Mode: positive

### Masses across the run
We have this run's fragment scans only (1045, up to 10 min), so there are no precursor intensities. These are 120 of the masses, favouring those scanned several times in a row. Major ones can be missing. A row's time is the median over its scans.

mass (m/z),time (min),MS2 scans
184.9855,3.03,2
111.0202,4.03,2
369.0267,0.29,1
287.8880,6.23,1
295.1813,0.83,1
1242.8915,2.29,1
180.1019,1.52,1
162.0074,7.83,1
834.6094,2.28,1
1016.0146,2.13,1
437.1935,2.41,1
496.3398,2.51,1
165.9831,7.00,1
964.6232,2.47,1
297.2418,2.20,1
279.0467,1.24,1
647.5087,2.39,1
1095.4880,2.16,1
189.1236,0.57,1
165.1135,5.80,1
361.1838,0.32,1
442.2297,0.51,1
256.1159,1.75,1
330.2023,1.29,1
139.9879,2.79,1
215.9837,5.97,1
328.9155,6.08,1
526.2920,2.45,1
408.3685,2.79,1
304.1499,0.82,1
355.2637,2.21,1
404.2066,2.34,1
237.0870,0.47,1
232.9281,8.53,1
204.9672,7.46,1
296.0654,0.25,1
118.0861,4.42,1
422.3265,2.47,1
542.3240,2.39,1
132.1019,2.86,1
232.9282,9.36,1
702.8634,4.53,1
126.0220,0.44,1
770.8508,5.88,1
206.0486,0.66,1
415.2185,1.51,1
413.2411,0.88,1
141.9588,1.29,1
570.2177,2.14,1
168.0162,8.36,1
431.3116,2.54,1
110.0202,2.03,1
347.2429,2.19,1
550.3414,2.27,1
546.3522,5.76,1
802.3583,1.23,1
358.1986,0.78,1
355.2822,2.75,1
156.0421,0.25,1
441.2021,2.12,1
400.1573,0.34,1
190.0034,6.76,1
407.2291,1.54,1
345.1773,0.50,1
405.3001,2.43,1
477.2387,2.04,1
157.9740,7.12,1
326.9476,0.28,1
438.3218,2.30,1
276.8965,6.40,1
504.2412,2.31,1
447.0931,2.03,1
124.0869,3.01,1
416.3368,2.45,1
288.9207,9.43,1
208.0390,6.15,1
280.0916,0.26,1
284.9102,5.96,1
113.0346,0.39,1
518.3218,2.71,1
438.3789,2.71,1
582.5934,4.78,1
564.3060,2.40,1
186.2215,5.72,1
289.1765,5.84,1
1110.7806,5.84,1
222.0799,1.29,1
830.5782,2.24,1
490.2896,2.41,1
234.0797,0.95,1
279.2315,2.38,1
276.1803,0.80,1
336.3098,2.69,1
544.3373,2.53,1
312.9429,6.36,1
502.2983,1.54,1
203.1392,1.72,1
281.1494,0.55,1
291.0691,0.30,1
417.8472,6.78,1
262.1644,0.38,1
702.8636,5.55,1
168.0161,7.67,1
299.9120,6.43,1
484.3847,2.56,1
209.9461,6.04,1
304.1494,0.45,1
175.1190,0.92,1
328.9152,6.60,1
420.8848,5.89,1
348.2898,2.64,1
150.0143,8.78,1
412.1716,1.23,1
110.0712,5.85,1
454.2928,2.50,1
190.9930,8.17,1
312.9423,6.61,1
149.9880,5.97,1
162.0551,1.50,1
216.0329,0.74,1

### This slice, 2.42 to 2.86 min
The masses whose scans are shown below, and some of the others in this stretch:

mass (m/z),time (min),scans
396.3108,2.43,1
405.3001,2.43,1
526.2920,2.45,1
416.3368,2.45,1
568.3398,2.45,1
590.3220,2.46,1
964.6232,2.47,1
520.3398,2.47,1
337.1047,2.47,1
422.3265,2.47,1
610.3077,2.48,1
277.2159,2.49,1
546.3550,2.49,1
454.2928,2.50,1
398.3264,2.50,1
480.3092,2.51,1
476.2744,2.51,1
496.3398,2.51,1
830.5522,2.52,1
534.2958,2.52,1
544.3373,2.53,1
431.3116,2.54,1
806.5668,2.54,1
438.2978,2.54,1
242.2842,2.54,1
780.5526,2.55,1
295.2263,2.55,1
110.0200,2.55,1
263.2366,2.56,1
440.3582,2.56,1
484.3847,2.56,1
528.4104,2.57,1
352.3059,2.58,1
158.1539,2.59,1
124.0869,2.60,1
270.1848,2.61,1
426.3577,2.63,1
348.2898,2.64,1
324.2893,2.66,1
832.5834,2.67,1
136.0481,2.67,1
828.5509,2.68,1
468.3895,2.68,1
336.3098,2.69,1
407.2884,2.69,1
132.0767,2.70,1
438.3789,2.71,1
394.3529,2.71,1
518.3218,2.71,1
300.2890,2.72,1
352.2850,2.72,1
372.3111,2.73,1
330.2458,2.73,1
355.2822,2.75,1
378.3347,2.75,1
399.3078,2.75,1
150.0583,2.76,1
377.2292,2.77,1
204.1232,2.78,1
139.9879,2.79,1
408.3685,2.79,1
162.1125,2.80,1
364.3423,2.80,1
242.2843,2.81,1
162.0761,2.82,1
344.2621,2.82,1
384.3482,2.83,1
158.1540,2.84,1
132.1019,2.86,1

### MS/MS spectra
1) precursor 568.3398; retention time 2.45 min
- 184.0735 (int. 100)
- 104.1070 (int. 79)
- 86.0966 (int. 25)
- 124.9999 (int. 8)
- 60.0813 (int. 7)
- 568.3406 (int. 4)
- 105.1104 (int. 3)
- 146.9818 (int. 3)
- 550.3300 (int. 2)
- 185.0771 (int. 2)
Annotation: Tentatively the lipid LPC 22:6 (C30H50NO7P, [M+H]+). Estimated probability 0.56.
Peak assignments:
  568.3406: precursor
  184.0735: C5H15NO4P+
  124.9999: C2H6O4P+
  104.1070: C5H14NO+
  86.0966: C5H12N+
  60.0813: C3H10N+

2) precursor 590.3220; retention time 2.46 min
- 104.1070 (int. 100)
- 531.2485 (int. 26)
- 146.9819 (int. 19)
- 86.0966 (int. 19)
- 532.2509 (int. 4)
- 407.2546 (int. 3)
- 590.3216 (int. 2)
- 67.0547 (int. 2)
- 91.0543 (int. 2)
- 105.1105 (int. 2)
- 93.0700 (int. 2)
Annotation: Appears at about the same time as scan 1, and together they fit one molecule, C30H50NO7P, as [M+H]+ there and [M+Na]+ here. Likely the lipid LPC 22:6 (C30H50NO7P, [M+Na]+). Estimated probability 0.88.
Peak assignments:
  590.3216: precursor
  531.2485: C27H41NaO7P+ (C3H9N lost)
  146.9819: C2H5NaO4P+
  104.1070: C5H14NO+
  86.0966: C5H12N+

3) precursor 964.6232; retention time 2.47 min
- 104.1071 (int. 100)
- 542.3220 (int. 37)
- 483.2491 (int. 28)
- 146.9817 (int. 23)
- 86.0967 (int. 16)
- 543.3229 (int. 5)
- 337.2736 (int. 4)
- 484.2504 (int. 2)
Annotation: By mass alone: 104.1071 C5H14NO+, 86.0967 C5H12N+. No formula scored well. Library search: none.

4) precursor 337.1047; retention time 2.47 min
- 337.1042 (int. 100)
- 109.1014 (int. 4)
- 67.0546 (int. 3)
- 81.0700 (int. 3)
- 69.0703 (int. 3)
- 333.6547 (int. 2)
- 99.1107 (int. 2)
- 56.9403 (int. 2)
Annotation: Tentative composition C18H18NaO5+. Estimated probability 0.50.
Peak assignments:
  337.1042: precursor
  109.1014: C8H13+
  81.0700: C6H9+
  69.0703: C5H9+
  67.0546: C5H7+

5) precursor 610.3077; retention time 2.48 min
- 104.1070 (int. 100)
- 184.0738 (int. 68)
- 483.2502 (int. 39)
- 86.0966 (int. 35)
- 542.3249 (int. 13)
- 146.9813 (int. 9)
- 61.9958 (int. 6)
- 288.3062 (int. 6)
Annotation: By mass alone: 104.1070 C5H14NO+, 86.0966 C5H12N+. No formula scored well. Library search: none.

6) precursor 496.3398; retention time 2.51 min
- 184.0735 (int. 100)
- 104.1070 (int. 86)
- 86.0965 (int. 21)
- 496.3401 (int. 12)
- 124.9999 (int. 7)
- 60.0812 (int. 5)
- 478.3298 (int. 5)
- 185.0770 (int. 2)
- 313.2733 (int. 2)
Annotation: LPC 16:0, C24H50NO7P, [M+H]+; lysophosphatidylcholine by its class-specific fragments.
Peak assignments:
  496.3401: precursor
  478.3298: C24H49NO6P+ (H2O lost)
  184.0735: C5H15NO4P+
  124.9999: C2H6O4P+
  104.1070: C5H14NO+
  86.0965: C5H12N+
  60.0812: C3H10N+

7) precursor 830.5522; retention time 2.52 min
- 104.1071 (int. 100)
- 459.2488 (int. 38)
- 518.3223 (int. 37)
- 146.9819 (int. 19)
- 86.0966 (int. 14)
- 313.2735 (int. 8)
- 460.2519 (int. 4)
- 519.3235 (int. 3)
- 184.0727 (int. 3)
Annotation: Tentatively CCCCCCCCCCCCCCCC(=O)OCC(COP(=O)([O-])OCC[N+](C)(C)C)OC(=O)CCCCCCCC1OOC(CCCCCCCC)O1 or a related isomer (C42H82NO11P, [M+Na]+). Estimated probability 0.51.
Candidates for C42H82NO11P [M+Na]+, with the chance of each:
  CCCCCCCCCCCCCCCC(=O)OCC(COP(=O)([O-])OCC[N+](C)(C)C)OC(=O)CCCCCCCC1OOC(CCCCCCCC)O1 0.38
  not listed 0.62
Peak assignments:
  518.3223: C24H50NNaO7P+
  459.2488: C21H41NaO7P+
  313.2735: C19H37O3+
  146.9819: C2H5NaO4P+
  104.1071: C5H14NO+
  86.0966: C5H12N+

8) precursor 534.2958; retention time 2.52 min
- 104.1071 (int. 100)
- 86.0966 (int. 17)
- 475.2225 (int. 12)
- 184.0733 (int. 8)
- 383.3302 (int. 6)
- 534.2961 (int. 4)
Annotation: Elutes with scan 6, and the two masses fit one molecule, C24H50NO7P, as [M+H]+ there and [M+K]+ here. Likely the lipid LPC 16:0 (C24H50NO7P, [M+K]+). Estimated probability 0.82.
Peak assignments:
  534.2961: precursor
  475.2225: C21H41KO7P+ (C3H9N lost)
  104.1071: C5H14NO+
  86.0966: C5H12N+

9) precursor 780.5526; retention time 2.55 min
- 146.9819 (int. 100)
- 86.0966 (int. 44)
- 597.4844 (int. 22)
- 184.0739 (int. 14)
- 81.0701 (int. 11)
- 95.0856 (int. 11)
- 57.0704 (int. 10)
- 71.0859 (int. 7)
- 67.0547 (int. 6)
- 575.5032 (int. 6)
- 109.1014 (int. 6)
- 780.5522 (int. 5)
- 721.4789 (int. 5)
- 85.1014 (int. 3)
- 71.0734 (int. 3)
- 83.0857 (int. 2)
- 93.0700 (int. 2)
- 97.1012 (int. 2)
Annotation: Ion C42H80NNaO8P+, likely [M+Na]+ of C42H80NO8P; structure open. Estimated probability 0.89. Class: Glycerophospholipids.
Peak assignments:
  780.5522: precursor
  721.4789: C39H71NaO8P+ (C3H9N lost)
  146.9819: C2H5NaO4P+
  109.1014: C8H13+
  95.0856: C7H11+
  86.0966: C5H12N+
  81.0701: C6H9+
  71.0859: C5H11+
  67.0547: C5H7+
  57.0704: C4H9+

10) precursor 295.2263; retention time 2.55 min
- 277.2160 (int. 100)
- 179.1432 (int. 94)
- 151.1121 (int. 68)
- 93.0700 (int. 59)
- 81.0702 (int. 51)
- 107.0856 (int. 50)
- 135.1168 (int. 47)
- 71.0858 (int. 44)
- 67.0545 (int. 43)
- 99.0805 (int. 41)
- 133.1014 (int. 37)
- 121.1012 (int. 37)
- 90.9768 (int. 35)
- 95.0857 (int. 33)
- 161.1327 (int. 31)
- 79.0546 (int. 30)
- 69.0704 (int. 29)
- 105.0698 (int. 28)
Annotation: Ion C18H31O3+, likely [M+H]+ of C18H30O3; structure open. Estimated probability 0.98. Class: Fatty Acyls.
Peak assignments:
  277.2160: C18H29O2+ (H2O lost)
  179.1432: C12H19O+ (C6H12O2 lost)
  161.1327: C12H17+ (C6H14O3 lost)
  151.1121: C10H15O+ (C8H16O2 lost)
  135.1168: C10H15+ (C8H16O3 lost)
  133.1014: C10H13+ (C8H18O3 lost)
  121.1012: C9H13+ (C9H18O3 lost)
  107.0856: C8H11+ (C10H20O3 lost)
  105.0698: C8H9+ (C10H22O3 lost)
  99.0805: C6H11O+ (C12H20O2 lost)
  95.0857: C7H11+
  93.0700: C7H9+
  81.0702: C6H9+
  79.0546: C6H7+
  71.0858: C5H11+
  69.0704: C5H9+
  67.0545: C5H7+

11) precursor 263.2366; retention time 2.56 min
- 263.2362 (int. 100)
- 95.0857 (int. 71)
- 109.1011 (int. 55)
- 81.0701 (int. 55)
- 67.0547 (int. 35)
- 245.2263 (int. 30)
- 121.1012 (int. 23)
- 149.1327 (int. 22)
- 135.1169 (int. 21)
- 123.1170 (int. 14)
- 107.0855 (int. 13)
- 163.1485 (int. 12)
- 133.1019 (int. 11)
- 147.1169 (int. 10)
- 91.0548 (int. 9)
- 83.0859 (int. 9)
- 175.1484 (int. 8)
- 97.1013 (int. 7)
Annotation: Ion formula C18H31O+; adduct and structure open. Estimated probability 1.00. Class: Fatty Acyls.
Peak assignments:
  263.2362: precursor
  245.2263: C18H29+ (H2O lost)
  175.1484: C13H19+ (C5H12O lost)
  163.1485: C12H19+ (C6H12O lost)
  149.1327: C11H17+ (C7H14O lost)
  147.1169: C11H15+ (C7H16O lost)
  135.1169: C10H15+ (C8H16O lost)
  133.1019: C10H13+ (C8H18O lost)
  123.1170: C9H15+ (C9H16O lost)
  121.1012: C9H13+ (C9H18O lost)
  109.1011: C8H13+ (C10H18O lost)
  107.0855: C8H11+ (C10H20O lost)
  97.1013: C7H13+ (C11H18O lost)
  95.0857: C7H11+ (C11H20O lost)
  91.0548: C7H7+ (C11H24O lost)
  83.0859: C6H11+ (C12H20O lost)
  81.0701: C6H9+ (C12H22O lost)
  67.0547: C5H7+ (C13H24O lost)

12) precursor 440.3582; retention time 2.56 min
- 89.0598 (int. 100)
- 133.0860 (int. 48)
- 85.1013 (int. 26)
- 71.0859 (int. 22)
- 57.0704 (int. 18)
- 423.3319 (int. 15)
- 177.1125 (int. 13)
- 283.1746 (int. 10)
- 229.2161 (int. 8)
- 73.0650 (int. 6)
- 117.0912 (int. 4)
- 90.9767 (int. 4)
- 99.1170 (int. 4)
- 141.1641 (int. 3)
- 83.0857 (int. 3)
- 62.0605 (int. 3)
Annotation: Tentatively CCCCCCCCCCOCCOCCOCCOCCOCCOCCO or a related isomer (C22H46O7, [M+NH4]+). Estimated probability 0.64. Class: Organooxygen compounds.
Peak assignments:
  423.3319: C22H47O7+ (NH3 lost)
  283.1746: C12H27O7+ (C10H23N lost)
  229.2161: C14H29O2+
  177.1125: C8H17O4+
  133.0860: C6H13O3+
  117.0912: C6H13O2+
  89.0598: C4H9O2+
  85.1013: C6H13+
  73.0650: C4H9O+
  71.0859: C5H11+
  57.0704: C4H9+

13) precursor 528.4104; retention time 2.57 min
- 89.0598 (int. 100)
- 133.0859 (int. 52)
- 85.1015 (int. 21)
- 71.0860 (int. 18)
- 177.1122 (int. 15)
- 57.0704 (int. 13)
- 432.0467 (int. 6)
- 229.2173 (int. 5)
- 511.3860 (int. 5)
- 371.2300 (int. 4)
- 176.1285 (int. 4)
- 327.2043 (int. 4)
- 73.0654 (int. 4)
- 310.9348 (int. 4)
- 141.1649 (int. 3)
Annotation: Likely CCCCCCCCCCOCCOCCOCCOCCOCCOCCOCCOCCO or a close isomer (C26H54O9, [M+NH4]+). Estimated probability 0.71. Class: Organooxygen compounds.
Peak assignments:
  511.3860: C26H55O9+ (NH3 lost)
  229.2173: C14H29O2+
  177.1122: C8H17O4+
  176.1285: C8H18NO3+
  133.0859: C6H13O3+
  89.0598: C4H9O2+
  85.1015: C6H13+
  71.0860: C5H11+
  57.0704: C4H9+

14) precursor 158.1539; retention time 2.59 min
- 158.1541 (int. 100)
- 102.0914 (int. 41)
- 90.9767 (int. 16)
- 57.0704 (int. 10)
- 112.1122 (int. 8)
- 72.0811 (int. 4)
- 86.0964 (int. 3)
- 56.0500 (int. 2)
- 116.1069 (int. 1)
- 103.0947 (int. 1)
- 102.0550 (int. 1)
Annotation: Ion C9H20NO+, likely [M+H]+ of C9H19NO; structure open. Estimated probability 0.90.
Peak assignments:
  158.1541: precursor
  112.1122: C7H14N+ (C2H6O lost)
  102.0914: C5H12NO+ (C4H8 lost)
  86.0964: C5H12N+ (C4H8O lost)
  72.0811: C4H10N+ (C5H10O lost)
  57.0704: C4H9+ (C5H11NO lost)
  56.0500: C3H6N+ (C6H14O lost)

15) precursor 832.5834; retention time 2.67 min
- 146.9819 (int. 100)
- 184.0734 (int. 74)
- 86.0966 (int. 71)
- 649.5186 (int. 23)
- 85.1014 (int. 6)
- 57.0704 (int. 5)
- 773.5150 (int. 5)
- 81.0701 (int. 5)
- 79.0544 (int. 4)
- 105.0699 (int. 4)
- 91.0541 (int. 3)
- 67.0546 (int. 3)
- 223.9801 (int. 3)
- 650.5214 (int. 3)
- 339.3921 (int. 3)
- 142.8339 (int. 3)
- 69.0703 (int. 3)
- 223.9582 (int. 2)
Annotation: Ion C46H84NNaO8P+, likely [M+Na]+ of C46H84NO8P; structure open. Estimated probability 0.83. Class: Glycerophospholipids.
Peak assignments:
  146.9819: C2H5NaO4P+
  86.0966: C5H12N+
  85.1014: C6H13+
  81.0701: C6H9+
  79.0544: C6H7+
  57.0704: C4H9+

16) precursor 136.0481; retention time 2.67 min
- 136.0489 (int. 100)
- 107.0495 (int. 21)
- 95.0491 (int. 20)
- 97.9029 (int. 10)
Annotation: Ion formula C4H7N3NaO+; adduct and structure open. Another ion of the same compound would help confirm this.

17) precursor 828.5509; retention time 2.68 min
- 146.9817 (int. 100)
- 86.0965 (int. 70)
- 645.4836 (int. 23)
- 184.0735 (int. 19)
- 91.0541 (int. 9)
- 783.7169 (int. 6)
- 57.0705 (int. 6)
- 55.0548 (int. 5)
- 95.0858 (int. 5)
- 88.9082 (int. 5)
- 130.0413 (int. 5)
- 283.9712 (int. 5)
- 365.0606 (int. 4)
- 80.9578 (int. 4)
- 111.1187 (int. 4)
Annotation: Likely the lipid PC 38:6 (C46H80NO8P, [M+Na]+). Estimated probability 0.88.
Peak assignments:
  146.9817: C2H5NaO4P+
  95.0858: C7H11+
  91.0541: C7H7+
  86.0965: C5H12N+
  57.0705: C4H9+
  55.0548: C4H7+

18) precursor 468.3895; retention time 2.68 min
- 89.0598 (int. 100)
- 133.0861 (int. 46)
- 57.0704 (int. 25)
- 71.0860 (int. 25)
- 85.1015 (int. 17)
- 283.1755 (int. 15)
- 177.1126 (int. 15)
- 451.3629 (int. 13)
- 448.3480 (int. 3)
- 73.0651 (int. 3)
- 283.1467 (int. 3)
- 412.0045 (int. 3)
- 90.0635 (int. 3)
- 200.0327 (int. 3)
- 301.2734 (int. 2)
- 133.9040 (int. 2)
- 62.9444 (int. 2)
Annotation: Tentatively Hexaethylene glycol monododecyl ether, CCCCCCCCCCCCOCCOCCOCCOCCOCCOCCO or a related isomer (C24H50O7, [M+NH4]+). Estimated probability 0.53. Class: Organooxygen compounds.
Candidates for C24H50O7 [M+NH4]+, with the chance of each:
  Hexaethylene glycol monododecyl ether, CCCCCCCCCCCCOCCOCCOCCOCCOCCOCCO 0.34
  not listed 0.66
Peak assignments:
  451.3629: C24H51O7+ (NH3 lost)
  283.1755: C12H27O7+ (C12H27N lost)
  85.1015: C6H13+
  71.0860: C5H11+
  57.0704: C4H9+

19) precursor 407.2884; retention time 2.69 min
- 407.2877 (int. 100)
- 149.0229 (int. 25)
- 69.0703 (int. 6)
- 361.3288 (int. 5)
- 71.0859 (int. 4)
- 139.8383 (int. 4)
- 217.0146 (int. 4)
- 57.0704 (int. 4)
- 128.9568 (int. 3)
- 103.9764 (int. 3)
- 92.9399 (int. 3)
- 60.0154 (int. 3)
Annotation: By mass alone: 71.0859 C5H11+, 69.0703 C5H9+, 57.0704 C4H9+. No formula scored well. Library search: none.

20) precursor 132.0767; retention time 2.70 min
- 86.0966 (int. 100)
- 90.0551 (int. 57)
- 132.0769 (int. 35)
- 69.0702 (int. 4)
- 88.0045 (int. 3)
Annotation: Ion formula C4H10N3O2+; adduct and structure open. Some main peaks are unassigned, so the spectrum may be mixed.

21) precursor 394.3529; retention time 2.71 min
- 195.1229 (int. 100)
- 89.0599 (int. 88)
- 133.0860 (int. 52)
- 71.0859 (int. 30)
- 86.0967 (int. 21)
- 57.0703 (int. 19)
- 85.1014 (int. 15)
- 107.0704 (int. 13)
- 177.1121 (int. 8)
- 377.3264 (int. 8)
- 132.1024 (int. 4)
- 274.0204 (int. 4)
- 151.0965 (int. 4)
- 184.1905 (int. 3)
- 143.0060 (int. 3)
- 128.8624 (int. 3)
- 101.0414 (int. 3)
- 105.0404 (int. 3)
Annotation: Ion formula C21H48NO5+; adduct and structure open. Estimated probability 0.99. Class: Organooxygen compounds.
Peak assignments:
  377.3264: C21H45O5+ (NH3 lost)
  195.1229: C8H19O5+ (C13H29N lost)
  107.0704: C4H11O3+
  85.1014: C6H13+
  71.0859: C5H11+
  57.0703: C4H9+

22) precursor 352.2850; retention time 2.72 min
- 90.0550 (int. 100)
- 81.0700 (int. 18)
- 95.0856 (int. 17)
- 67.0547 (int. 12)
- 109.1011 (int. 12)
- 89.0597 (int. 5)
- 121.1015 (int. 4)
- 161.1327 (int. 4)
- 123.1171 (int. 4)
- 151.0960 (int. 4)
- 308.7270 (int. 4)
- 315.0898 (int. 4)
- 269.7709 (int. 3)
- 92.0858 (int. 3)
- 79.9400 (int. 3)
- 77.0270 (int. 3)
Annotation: Ion C21H38NO3+, likely [M+H]+ of C21H37NO3; structure open. Estimated probability 0.81. Class: Carboxylic acids and derivatives.
Peak assignments:
  161.1327: C12H17+ (C9H21NO3 lost)
  123.1171: C9H15+
  121.1015: C9H13+
  109.1011: C8H13+
  95.0856: C7H11+
  90.0550: C3H8NO2+
  81.0700: C6H9+
  67.0547: C5H7+

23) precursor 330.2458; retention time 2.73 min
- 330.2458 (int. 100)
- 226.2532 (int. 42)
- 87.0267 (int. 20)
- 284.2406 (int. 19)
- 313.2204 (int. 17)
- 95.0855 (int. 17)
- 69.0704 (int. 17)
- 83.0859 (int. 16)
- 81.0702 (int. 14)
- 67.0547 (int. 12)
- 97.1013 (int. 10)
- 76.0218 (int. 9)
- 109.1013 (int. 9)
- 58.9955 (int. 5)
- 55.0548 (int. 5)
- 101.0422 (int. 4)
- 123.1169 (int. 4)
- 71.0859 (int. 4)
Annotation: Ion C18H36NO2S+, likely [M+H]+ of C18H35NO2S; structure open. Estimated probability 0.97. Class: Carboxylic acids and derivatives.
Candidates for C18H35NO2S [M+H]+, with the chance of each:
  CCCCCCCCCCCCCCC1NC(C(=O)O)CS1 (in silico) 0.21
  not listed 0.79
Peak assignments:
  330.2458: precursor
  313.2204: C18H33O2S+ (NH3 lost)
  284.2406: C17H34NS+ (CH2O2 lost)
  226.2532: C15H32N+ (C3H4O2S lost)
  123.1169: C9H15+
  109.1013: C8H13+
  101.0422: C5H9S+
  97.1013: C7H13+
  95.0855: C7H11+
  87.0267: C4H7S+
  83.0859: C6H11+
  81.0702: C6H9+
  76.0218: C2H6NS+
  71.0859: C5H11+
  69.0704: C5H9+
  67.0547: C5H7+
  58.9955: C2H3S+
  55.0548: C4H7+

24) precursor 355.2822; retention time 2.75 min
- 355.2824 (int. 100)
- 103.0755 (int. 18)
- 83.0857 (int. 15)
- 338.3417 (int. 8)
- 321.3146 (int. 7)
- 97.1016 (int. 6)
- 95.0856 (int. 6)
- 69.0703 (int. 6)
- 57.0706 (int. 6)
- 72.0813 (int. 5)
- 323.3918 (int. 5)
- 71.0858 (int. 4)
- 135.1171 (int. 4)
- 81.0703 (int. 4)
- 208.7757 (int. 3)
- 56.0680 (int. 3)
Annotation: Ion C19H40NaO4+, likely [M+Na]+ of C19H40O4; structure open. Estimated probability 0.90. Class: Organooxygen compounds. Another ion of the same compound would help confirm this.
Peak assignments:
  355.2824: precursor
  135.1171: C10H15+
  103.0755: C5H11O2+
  97.1016: C7H13+
  95.0856: C7H11+
  83.0857: C6H11+
  81.0703: C6H9+
  71.0858: C5H11+
  69.0703: C5H9+
  57.0706: C4H9+

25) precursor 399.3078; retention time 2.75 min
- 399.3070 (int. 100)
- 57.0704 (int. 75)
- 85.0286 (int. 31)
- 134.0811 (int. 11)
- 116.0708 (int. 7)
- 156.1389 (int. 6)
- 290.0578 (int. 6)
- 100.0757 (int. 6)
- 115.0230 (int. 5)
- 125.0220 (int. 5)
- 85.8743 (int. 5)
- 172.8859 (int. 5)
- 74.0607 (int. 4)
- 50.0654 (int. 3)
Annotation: Ion C21H44NaO5+, likely [M+Na]+ of C21H44O5; structure open. Estimated probability 0.91. Class: Organooxygen compounds. Another ion of the same compound would help confirm this.
Peak assignments:
  399.3070: precursor
  85.0286: C4H5O2+
  57.0704: C4H9+

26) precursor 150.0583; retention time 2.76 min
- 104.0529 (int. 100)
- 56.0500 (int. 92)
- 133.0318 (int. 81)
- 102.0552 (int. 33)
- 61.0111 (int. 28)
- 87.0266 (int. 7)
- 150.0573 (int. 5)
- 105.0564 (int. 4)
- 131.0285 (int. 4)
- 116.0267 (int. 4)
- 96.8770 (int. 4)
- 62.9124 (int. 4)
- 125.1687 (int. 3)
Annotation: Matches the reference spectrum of Methionine. Formula C5H11NO2S, ion [M+H]+, structure CSCCC(N)C(=O)O. Belongs to Organic acids and derivatives / Carboxylic acids and derivatives.
Peak assignments:
  150.0573: precursor
  133.0318: C5H9O2S+ (NH3 lost)
  104.0529: C4H10NS+ (CH2O2 lost)
  102.0552: C4H8NO2+ (CH4S lost)
  87.0266: C4H7S+ (CH5NO2 lost)
  61.0111: C2H5S+ (C3H7NO2 lost)
  56.0500: C3H6N+ (C2H6O2S lost)

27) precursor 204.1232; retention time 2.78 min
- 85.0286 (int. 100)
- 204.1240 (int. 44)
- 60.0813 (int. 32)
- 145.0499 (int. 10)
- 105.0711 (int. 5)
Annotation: Ion formula C9H18NO4+; adduct and structure open. Estimated probability 1.00. Class: Carboxylic acids and derivatives.
Peak assignments:
  204.1240: precursor
  145.0499: C6H9O4+ (C3H9N lost)
  85.0286: C4H5O2+ (C5H13NO2 lost)
  60.0813: C3H10N+ (C6H8O4 lost)

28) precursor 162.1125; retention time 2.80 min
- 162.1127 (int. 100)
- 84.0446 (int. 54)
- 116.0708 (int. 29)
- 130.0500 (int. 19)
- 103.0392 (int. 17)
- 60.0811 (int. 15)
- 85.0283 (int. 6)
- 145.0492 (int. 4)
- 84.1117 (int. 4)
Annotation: Ion formula C7H16NO3+; adduct and structure open. Estimated probability 1.00. Class: Organonitrogen compounds.
Peak assignments:
  162.1127: precursor
  116.0708: C5H10NO2+ (C2H6O lost)
  103.0392: C4H7O3+ (C3H9N lost)
  85.0283: C4H5O2+
  84.0446: C4H6NO+
  60.0811: C3H10N+ (C4H6O3 lost)

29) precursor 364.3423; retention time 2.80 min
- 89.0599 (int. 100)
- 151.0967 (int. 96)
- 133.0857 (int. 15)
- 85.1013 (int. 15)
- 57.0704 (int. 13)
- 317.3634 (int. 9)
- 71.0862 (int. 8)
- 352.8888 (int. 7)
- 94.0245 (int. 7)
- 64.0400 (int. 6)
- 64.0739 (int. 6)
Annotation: Ion C20H46NO4+, likely [M+NH4]+ of C20H42O4; structure open. Estimated probability 0.94. Class: Organooxygen compounds.
Candidates for C20H42O4 [M+NH4]+, with the chance of each:
  2-[2-(2-tetradecoxyethoxy)ethoxy]ethanol, CCCCCCCCCCCCCCOCCOCCOCCO 0.55
  not listed 0.45
Peak assignments:
  151.0967: C6H15O4+
  85.1013: C6H13+
  71.0862: C5H11+
  57.0704: C4H9+

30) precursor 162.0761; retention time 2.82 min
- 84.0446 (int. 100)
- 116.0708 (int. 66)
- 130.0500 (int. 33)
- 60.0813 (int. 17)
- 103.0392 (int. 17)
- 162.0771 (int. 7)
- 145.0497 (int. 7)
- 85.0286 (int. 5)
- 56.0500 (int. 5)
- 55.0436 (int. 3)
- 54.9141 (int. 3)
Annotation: Level 2: Glutamic acid gamma methyl ester | C6H11NO4 | [M+H]+ | COC(=O)CCC(N)C(=O)O.
Peak assignments:
  162.0771: precursor
  145.0497: C6H9O4+ (NH3 lost)
  130.0500: C5H8NO3+ (CH4O lost)
  116.0708: C5H10NO2+ (CH2O2 lost)
  103.0392: C4H7O3+ (C2H5NO lost)
  85.0286: C4H5O2+ (C2H7NO2 lost)
  84.0446: C4H6NO+ (C2H6O3 lost)
  56.0500: C3H6N+ (C3H6O4 lost)

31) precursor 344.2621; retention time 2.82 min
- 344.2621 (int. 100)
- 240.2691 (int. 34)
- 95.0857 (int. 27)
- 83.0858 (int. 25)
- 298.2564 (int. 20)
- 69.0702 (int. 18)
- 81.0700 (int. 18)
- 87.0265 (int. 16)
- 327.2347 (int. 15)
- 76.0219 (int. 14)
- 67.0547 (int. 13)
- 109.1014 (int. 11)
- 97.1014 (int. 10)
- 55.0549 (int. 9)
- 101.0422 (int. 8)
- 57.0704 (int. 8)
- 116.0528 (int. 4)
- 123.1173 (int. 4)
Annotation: Ion C19H38NO2S+, likely [M+H]+ of C19H37NO2S; structure open. Estimated probability 0.96. Class: Carboxylic acids and derivatives.
Candidates for C19H37NO2S [M+H]+, with the chance of each:
  CCCCCCCCCCCCCCCC1NC(C(=O)O)CS1 (in silico) 0.21
  not listed 0.79
Peak assignments:
  344.2621: precursor
  327.2347: C19H35O2S+ (NH3 lost)
  298.2564: C18H36NS+ (CH2O2 lost)
  240.2691: C16H34N+ (C3H4O2S lost)
  123.1173: C9H15+
  116.0528: C5H10NS+
  109.1014: C8H13+
  101.0422: C5H9S+
  97.1014: C7H13+
  95.0857: C7H11+
  87.0265: C4H7S+
  83.0858: C6H11+
  81.0700: C6H9+
  76.0219: C2H6NS+
  69.0702: C5H9+
  67.0547: C5H7+
  57.0704: C4H9+
  55.0549: C4H7+

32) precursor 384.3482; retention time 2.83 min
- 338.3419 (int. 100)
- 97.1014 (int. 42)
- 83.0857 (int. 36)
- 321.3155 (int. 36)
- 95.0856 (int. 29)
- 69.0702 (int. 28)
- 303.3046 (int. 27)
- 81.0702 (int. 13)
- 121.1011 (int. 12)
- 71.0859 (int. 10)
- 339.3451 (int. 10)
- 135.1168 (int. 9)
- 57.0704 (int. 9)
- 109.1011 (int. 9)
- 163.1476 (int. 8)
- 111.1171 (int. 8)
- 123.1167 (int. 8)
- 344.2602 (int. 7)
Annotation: Ion C23H46NO3+, likely [M+H]+ of C23H45NO3; structure open. Estimated probability 0.96.
Peak assignments:
  338.3419: C22H44NO+ (CH2O2 lost)
  321.3155: C22H41O+ (CH5NO2 lost)
  303.3046: C22H39+
  163.1476: C12H19+
  135.1168: C10H15+
  123.1167: C9H15+
  121.1011: C9H13+
  111.1171: C8H15+
  109.1011: C8H13+
  97.1014: C7H13+
  95.0856: C7H11+
  83.0857: C6H11+
  81.0702: C6H9+
  71.0859: C5H11+
  69.0702: C5H9+
  57.0704: C4H9+

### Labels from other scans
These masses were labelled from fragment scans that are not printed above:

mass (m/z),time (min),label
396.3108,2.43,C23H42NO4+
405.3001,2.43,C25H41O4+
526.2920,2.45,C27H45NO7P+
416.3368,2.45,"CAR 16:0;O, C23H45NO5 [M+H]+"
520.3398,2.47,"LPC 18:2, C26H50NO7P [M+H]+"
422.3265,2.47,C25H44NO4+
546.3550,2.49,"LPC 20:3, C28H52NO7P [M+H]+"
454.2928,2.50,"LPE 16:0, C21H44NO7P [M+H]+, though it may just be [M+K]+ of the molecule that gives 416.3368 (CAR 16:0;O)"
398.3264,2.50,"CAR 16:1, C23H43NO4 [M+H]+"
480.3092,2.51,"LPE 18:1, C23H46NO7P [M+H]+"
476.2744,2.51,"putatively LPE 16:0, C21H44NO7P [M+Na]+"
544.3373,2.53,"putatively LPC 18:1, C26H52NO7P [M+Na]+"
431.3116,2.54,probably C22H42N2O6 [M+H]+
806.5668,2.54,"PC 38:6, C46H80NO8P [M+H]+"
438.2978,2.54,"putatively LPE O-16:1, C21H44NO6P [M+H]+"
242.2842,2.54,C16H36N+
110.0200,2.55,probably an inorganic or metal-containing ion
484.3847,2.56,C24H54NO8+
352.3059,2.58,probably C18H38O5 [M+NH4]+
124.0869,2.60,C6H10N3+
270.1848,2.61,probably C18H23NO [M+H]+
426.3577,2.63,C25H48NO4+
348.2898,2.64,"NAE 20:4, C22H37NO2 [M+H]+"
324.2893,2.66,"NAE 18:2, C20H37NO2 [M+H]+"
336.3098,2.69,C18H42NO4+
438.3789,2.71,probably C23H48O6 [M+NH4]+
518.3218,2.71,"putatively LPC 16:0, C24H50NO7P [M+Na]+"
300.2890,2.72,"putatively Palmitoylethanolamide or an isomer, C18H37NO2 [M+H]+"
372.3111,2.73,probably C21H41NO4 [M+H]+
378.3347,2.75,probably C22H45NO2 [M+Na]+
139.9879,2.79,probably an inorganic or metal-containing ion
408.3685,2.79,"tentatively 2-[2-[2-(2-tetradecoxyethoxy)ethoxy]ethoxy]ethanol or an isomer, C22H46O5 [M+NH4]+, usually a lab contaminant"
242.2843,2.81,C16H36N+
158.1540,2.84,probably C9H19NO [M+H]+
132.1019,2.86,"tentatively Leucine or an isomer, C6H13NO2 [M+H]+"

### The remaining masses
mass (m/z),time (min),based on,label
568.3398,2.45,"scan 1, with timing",probably [M+H]+ of the molecule that gives 590.3220 (likely LPC 22:6)
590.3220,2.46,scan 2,"likely LPC 22:6, C30H50NO7P [M+Na]+"
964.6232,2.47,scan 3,unlabelled
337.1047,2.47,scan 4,tentatively C18H18NaO5+
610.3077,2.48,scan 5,unlabelled
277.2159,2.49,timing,probably [M+H-H2O]+ of the molecule that gives 295.2263 (C18H30O3)
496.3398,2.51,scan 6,"LPC 16:0, C24H50NO7P [M+H]+"
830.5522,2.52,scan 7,"tentatively CCCCCCCCCCCCCCCC(=O)OCC(COP(=O)([O-])OCC[N+](C)(C)C)OC(=O)CCCCCCCC1OOC(CCCCCCCC)O1 or an isomer, C42H82NO11P [M+Na]+"
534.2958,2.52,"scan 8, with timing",probably [M+K]+ of the molecule that gives 496.3398 (LPC 16:0)
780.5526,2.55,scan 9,probably C42H80NO8P [M+Na]+
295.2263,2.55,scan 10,probably C18H30O3 [M+H]+
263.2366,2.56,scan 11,C18H31O+
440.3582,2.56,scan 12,"tentatively CCCCCCCCCCOCCOCCOCCOCCOCCOCCO or an isomer, C22H46O7 [M+NH4]+, usually a lab contaminant"
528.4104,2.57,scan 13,"likely CCCCCCCCCCOCCOCCOCCOCCOCCOCCOCCOCCO or an isomer, C26H54O9 [M+NH4]+, usually a lab contaminant"
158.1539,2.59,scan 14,probably C9H19NO [M+H]+
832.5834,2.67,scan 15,probably C46H84NO8P [M+Na]+
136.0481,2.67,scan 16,probably C4H7N3NaO+
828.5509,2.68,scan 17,"likely PC 38:6, C46H80NO8P [M+Na]+"
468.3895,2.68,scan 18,"tentatively Hexaethylene glycol monododecyl ether or an isomer, C24H50O7 [M+NH4]+, usually a lab contaminant"
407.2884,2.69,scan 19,unlabelled
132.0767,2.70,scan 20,probably C4H10N3O2+ (the spectrum may be mixed)
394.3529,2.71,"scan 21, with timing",probably [M+NH4]+ of the molecule that gives 399.3078 (C21H44O5)
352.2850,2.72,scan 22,probably C21H37NO3 [M+H]+
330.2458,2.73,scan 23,probably C18H35NO2S [M+H]+
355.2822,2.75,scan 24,probably C19H40O4 [M+Na]+
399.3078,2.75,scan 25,probably C21H44O5 [M+Na]+
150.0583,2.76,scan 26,"putatively Methionine, C5H11NO2S [M+H]+"
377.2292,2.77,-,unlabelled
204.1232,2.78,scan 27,C9H18NO4+
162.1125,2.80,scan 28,C7H16NO3+
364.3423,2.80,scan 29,probably C20H42O4 [M+NH4]+
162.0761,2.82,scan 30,"putatively Glutamic acid gamma methyl ester, C6H11NO4 [M+H]+"
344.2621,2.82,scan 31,probably C19H37NO2S [M+H]+
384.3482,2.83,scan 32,probably C23H45NO3 [M+H]+

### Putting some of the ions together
- At 2.46 min, 2 masses probably come from one molecule, likely LPC 22:6 (C30H50NO7P): 590.3220 [M+Na]+ and 568.3398 [M+H]+.
- At 2.51 min, 2 masses probably come from one molecule, LPC 16:0 (C24H50NO7P): 496.3398 [M+H]+ and 534.2958 [M+K]+.
- At 2.55 min, 2 masses probably come from one molecule, C18H30O3: 295.2263 [M+H]+ and 277.2159 [M+H-H2O]+.
- At 2.75 min, 2 masses probably come from one molecule, C21H44O5: 399.3078 [M+Na]+ and 394.3529 [M+NH4]+.